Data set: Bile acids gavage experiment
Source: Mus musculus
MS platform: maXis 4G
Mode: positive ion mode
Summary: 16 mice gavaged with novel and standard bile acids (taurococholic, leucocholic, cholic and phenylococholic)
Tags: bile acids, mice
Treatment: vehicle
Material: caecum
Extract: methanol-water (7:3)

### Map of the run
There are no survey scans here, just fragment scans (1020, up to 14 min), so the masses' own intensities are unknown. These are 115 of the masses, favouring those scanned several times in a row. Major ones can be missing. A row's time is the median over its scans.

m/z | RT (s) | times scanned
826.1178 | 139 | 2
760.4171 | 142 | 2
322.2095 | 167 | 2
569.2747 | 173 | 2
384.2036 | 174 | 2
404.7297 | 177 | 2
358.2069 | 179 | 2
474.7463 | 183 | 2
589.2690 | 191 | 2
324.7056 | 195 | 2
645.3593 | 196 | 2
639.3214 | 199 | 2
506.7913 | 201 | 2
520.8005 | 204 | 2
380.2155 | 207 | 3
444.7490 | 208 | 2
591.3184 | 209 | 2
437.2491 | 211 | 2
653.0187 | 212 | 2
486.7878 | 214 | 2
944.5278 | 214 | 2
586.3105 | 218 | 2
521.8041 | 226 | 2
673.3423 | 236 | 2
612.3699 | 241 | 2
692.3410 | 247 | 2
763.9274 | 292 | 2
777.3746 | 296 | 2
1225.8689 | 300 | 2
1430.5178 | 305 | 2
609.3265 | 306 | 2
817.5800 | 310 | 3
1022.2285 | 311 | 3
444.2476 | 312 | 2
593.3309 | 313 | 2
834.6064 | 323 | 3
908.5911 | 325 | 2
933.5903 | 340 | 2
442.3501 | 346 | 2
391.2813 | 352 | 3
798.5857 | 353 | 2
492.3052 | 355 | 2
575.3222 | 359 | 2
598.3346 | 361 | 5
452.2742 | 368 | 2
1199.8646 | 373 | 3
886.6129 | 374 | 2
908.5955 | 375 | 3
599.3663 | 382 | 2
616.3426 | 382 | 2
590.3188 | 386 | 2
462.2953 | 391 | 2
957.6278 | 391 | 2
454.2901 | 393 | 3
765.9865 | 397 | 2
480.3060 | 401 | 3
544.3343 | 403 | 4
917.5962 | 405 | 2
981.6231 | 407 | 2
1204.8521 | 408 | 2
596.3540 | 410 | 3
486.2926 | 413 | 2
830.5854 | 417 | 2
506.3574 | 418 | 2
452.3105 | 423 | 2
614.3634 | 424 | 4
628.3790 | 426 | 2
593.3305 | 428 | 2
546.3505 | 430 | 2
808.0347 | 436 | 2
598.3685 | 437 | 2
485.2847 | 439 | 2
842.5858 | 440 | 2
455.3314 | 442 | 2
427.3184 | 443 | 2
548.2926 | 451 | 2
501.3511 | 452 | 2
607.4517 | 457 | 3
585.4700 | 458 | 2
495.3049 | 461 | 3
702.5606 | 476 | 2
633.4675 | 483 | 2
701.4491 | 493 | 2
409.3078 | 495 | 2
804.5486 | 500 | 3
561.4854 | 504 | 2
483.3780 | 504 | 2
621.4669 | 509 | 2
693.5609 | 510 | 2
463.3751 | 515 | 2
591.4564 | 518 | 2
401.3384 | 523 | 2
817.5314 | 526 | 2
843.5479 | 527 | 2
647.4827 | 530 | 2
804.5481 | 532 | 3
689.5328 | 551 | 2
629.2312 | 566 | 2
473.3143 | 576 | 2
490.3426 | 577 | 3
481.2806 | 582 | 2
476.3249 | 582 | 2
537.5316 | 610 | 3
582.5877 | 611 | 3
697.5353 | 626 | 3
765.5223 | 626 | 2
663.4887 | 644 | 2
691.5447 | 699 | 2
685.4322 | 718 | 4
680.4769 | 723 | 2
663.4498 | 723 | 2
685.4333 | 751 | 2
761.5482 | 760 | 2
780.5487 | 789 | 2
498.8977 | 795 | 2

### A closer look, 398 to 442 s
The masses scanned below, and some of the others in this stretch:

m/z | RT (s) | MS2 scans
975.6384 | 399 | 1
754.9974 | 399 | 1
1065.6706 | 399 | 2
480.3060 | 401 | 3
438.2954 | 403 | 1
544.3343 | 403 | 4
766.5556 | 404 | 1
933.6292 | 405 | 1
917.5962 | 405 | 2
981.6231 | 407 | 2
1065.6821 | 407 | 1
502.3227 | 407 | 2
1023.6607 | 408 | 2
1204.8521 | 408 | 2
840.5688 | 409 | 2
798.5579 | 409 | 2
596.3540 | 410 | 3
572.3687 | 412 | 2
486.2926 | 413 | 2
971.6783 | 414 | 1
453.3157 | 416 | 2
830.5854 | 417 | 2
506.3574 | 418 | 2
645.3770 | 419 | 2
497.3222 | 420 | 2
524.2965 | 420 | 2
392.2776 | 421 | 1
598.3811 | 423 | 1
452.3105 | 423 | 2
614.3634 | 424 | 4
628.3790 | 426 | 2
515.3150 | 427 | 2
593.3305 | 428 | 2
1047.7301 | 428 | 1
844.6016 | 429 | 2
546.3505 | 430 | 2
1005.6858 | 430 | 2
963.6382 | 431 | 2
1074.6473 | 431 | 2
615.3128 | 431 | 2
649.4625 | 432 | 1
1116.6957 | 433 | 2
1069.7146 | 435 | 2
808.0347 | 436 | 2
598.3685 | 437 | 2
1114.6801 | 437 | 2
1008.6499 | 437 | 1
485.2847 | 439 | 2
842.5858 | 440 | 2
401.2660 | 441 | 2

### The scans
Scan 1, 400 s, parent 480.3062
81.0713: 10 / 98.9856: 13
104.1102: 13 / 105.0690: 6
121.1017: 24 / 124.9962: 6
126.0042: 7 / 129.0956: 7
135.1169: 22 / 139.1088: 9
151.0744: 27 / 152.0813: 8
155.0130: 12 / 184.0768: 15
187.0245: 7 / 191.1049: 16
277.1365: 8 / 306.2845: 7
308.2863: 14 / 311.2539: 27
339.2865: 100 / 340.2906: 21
Composition C23H47NO7P+; not identified further.

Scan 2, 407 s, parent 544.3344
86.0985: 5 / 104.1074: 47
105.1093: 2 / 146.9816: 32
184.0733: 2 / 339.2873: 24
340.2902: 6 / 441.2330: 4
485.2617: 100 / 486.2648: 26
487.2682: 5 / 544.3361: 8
Composition C26H52NNaO7P+; not identified further.

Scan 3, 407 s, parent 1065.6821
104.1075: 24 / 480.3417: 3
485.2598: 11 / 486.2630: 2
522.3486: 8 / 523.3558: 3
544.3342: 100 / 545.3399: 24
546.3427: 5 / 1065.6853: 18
Composition C52H104N2NaO14P2+; not identified further. Some main peaks are unassigned, so the spectrum may be mixed.

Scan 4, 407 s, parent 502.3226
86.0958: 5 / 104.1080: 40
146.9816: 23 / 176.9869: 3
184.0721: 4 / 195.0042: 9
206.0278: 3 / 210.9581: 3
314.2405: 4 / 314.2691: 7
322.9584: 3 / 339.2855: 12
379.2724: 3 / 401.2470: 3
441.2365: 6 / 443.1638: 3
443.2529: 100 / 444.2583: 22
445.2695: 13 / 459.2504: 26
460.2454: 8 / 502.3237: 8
Likely formula C24H50NO6P ([M+Na]+, ion C24H50NNaO6P+). Class: Glycerophospholipids.
Peak formulas, by exact mass:
- 86.0958 C5H12N+
- 104.1080 C5H14NO+
- 146.9816 C2H5NaO4P+
- 195.0042 C3H9NaO6P+
- 314.2691 C18H36NO3+
- 443.2529 C21H41NaO6P+ (C3H9N lost)
- 445.2695 C21H43NaO6P+ (C3H7N lost)
- 502.3237 C24H50NNaO6P+ (precursor)

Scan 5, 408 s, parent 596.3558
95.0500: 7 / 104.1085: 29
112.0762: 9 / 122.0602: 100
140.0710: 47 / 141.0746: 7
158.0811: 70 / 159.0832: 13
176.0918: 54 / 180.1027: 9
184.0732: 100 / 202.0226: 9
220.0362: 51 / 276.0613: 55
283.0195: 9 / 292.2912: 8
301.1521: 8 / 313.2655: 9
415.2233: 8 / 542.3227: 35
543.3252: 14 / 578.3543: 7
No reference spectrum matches. No formula scored well. Fragments with one fitting formula: 140.0710 C7H10NO2+, 112.0762 C6H10NO+, 95.0500 C6H7O+.

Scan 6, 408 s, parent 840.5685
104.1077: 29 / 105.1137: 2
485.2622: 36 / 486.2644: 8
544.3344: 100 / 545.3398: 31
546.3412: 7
Tentative composition C44H84NNaO10P+. Another ion of the same compound would help confirm this.

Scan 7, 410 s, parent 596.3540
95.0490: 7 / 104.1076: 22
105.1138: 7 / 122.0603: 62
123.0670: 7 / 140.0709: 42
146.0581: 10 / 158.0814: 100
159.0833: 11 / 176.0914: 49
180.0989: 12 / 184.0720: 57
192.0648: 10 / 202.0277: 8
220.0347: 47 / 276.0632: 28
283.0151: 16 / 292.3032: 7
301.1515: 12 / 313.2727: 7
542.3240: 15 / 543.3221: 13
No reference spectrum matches. No formula scored well. Fragments with one fitting formula: 104.1076 C5H14NO+. Often a marker: 104.1076 (choline); isomers are possible.

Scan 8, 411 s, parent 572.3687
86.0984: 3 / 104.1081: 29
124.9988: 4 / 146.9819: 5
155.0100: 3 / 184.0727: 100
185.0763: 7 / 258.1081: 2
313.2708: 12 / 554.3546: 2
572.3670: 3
Tentatively the lipid LPC 22:4 (C30H54NO7P, [M+H]+).
Peak formulas, by exact mass:
- 104.1081 C5H14NO+
- 572.3670 C30H55NO7P+ (precursor)

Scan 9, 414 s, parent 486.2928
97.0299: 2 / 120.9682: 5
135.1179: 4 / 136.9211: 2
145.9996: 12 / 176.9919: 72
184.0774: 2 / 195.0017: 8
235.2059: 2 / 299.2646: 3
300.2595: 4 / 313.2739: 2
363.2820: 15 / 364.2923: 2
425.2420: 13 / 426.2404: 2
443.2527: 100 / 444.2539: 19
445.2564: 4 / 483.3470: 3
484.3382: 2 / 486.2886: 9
Likely the lipid LPE O-18:2 (C23H46NO6P, [M+Na]+).
Peak formulas, by exact mass:
- 120.9682 C2H2O4P+
- 135.1179 C10H15+
- 145.9996 C4H5NO3P+
- 176.9919 C3H7NaO5P+
- 425.2420 C21H39NaO5P+ (C2H7NO lost)
- 443.2527 C21H41NaO6P+ (C2H5N lost)

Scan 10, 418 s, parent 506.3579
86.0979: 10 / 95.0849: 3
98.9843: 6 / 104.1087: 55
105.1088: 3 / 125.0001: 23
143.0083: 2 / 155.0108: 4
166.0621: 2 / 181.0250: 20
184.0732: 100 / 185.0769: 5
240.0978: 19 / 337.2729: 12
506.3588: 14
Tentatively the lipid LPC O-18:2 (C26H52NO6P, [M+H]+).
Peak formulas, by exact mass:
- 98.9843 H4O4P+
- 125.0001 C2H6O4P+
- 184.0732 C5H15NO4P+
- 337.2729 C21H37O3+
- 506.3588 C26H53NO6P+ (precursor)

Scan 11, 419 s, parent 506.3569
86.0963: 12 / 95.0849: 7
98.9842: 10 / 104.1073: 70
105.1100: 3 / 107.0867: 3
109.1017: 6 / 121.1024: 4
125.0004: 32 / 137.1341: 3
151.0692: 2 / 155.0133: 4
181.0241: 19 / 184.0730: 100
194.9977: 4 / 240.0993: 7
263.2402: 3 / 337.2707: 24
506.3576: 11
[M+H]+ of LPC O-18:2, C26H52NO6P.
Peak formulas, by exact mass:
- 86.0963 C5H12N+
- 95.0849 C7H11+
- 98.9842 H4O4P+
- 104.1073 C5H14NO+
- 109.1017 C8H13+
- 125.0004 C2H6O4P+
- 184.0730 C5H15NO4P+
- 240.0993 C8H19NO5P+
- 506.3576 C26H53NO6P+ (precursor)

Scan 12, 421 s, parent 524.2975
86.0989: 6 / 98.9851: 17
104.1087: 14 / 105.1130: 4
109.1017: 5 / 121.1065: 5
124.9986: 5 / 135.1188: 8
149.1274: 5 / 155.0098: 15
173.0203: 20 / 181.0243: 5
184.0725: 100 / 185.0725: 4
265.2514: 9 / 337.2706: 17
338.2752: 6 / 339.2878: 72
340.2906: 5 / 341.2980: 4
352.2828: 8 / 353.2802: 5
Composition C24H47NO9P+; not identified further. A better scan would help confirm this.

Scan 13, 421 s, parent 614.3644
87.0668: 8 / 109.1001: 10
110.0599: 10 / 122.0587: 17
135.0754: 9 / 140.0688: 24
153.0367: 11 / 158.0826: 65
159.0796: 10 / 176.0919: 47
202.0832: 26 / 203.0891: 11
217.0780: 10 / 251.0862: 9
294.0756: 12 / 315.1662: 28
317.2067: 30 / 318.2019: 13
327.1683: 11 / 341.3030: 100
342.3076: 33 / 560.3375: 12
Tentative composition C28H57NO11P+. Another ion of the same compound would help confirm this.

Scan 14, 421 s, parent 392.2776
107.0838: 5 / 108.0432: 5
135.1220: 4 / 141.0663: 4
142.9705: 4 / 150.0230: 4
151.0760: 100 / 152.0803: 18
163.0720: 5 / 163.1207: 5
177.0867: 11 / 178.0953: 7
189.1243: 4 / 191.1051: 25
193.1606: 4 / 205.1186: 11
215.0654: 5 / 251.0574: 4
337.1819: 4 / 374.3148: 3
Composition C23H38NO4+; not identified further.
Peak formulas, by exact mass:
- 151.0760 C9H11O2+

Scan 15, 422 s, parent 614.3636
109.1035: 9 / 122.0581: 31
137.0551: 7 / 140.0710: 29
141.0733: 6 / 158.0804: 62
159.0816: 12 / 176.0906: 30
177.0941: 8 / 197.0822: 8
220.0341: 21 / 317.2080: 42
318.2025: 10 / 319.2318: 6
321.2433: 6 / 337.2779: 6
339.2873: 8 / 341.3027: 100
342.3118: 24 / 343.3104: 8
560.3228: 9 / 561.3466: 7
Tentative composition C28H57NO11P+. Another ion of the same compound would help confirm this.

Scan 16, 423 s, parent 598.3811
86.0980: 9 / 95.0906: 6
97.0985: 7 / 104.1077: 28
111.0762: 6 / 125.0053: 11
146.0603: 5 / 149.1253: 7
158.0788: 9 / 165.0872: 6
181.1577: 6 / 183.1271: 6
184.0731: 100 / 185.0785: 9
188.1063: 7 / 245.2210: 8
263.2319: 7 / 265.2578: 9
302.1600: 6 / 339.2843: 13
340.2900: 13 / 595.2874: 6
Fragments are those of a lysophosphatidylcholine. Mass fits LPC 24:5, C32H56NO7P, as [M+H]+.
Peak formulas, by exact mass:
- 104.1077 C5H14NO+
- 146.0603 C9H8NO+
- 184.0731 C5H15NO4P+

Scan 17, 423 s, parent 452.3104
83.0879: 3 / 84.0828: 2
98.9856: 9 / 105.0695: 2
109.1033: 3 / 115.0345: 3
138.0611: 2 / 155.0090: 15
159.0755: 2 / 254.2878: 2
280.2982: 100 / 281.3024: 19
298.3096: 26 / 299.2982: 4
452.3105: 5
Composition C22H47NO6P+; not identified further. A better scan would help confirm this.

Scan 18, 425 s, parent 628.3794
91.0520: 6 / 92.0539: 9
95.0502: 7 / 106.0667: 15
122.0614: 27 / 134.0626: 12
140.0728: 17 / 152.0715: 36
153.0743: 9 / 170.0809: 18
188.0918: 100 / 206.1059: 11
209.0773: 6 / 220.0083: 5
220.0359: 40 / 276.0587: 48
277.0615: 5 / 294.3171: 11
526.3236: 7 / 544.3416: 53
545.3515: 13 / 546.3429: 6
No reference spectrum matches. No formula scored well. Fragments with one fitting formula: 152.0715 C8H10NO2+, 95.0502 C6H7O+.

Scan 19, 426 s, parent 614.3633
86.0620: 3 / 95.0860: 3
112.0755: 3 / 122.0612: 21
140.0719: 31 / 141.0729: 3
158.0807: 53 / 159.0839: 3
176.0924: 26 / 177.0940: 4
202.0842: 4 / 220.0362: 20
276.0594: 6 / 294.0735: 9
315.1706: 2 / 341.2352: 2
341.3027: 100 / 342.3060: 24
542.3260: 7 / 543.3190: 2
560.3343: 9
Tentative composition C28H57NO11P+. Another ion of the same compound would help confirm this.
Peak formulas, by exact mass:
- 122.0612 C7H8NO+
- 140.0719 C7H10NO2+
- 158.0807 C7H12NO3+
- 176.0924 C7H14NO4+
- 202.0842 C5H17NO5P+
- 220.0362 C11H8O5+•
- 294.0735 C10H17NO7P+
- 542.3260 C28H49NO7P+
- 560.3343 C28H51NO8P+ (3 H2O lost)

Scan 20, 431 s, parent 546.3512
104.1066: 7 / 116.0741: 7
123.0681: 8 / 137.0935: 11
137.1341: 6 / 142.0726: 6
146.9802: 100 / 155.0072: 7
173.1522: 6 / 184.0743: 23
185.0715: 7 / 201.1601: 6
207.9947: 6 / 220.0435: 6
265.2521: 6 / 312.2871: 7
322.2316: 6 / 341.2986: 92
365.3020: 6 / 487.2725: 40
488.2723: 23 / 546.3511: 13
Tentative composition C28H53NO7P+.

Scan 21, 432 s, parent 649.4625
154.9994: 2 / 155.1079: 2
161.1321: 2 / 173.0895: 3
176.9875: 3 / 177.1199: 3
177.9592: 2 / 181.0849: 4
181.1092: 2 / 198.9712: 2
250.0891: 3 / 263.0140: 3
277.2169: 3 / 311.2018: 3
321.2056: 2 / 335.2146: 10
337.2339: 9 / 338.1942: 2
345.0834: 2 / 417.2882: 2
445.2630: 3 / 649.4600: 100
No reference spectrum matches. No formula scored well. Fragments with one fitting formula: 161.1321 C12H17+, 155.1079 C9H15O2+.

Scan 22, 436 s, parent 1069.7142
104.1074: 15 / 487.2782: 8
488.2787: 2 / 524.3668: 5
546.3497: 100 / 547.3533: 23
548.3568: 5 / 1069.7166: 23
Composition C52H108N2NaO14P2+; not identified further. Some main peaks are unassigned, so the spectrum may be mixed.

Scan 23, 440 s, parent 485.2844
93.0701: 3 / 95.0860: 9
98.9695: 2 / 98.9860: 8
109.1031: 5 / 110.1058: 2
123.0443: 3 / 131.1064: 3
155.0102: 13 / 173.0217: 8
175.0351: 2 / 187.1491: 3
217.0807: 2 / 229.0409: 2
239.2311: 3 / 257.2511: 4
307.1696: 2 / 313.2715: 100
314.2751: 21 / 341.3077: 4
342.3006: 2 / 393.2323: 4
Composition C22H46O9P+; not identified further. A better scan would help confirm this.

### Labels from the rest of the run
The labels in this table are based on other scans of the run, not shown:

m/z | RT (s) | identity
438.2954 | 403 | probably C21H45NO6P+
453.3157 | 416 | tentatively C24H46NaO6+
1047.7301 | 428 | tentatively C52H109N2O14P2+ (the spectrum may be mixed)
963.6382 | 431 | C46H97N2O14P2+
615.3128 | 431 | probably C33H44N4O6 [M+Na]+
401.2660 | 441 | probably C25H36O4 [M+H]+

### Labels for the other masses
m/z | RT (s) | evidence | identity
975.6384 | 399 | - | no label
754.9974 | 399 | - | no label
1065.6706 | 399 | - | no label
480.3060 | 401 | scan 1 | probably C23H47NO7P+
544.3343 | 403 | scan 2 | probably C26H52NNaO7P+
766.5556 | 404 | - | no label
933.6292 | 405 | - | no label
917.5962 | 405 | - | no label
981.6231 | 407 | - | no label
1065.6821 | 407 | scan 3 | probably C52H104N2NaO14P2+ (the spectrum may be mixed)
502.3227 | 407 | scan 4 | probably C24H50NO6P [M+Na]+
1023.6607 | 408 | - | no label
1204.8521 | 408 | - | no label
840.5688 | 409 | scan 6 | tentatively C44H84NNaO10P+
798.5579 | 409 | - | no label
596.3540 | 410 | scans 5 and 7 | no label
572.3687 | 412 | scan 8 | tentatively LPC 22:4, C30H54NO7P [M+H]+
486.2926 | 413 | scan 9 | likely LPE O-18:2, C23H46NO6P [M+Na]+
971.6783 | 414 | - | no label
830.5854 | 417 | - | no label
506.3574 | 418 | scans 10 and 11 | LPC O-18:2, C26H52NO6P [M+H]+
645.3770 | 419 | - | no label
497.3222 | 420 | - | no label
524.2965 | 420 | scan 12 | probably C24H47NO9P+
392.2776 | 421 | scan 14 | C23H38NO4+
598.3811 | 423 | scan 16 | LPC 24:5, C32H56NO7P [M+H]+
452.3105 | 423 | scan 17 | probably C22H47NO6P+
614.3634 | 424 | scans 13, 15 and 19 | tentatively C28H57NO11P+
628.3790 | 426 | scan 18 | no label
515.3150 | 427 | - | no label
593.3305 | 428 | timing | probably [M+H]+ of the molecule that gives 615.3128 (C33H44N4O6)
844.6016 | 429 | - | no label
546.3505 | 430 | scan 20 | tentatively C28H53NO7P+
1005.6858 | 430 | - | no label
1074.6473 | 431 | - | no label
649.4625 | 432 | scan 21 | no label
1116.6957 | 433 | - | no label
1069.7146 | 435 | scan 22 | probably C52H108N2NaO14P2+ (the spectrum may be mixed)
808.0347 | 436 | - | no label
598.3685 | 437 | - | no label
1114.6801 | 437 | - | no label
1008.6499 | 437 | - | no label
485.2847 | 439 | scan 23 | probably C22H46O9P+
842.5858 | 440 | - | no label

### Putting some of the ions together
- At 431 s, 2 masses probably come from one molecule, C33H44N4O6: 615.3128 [M+Na]+ and 593.3305 [M+H]+.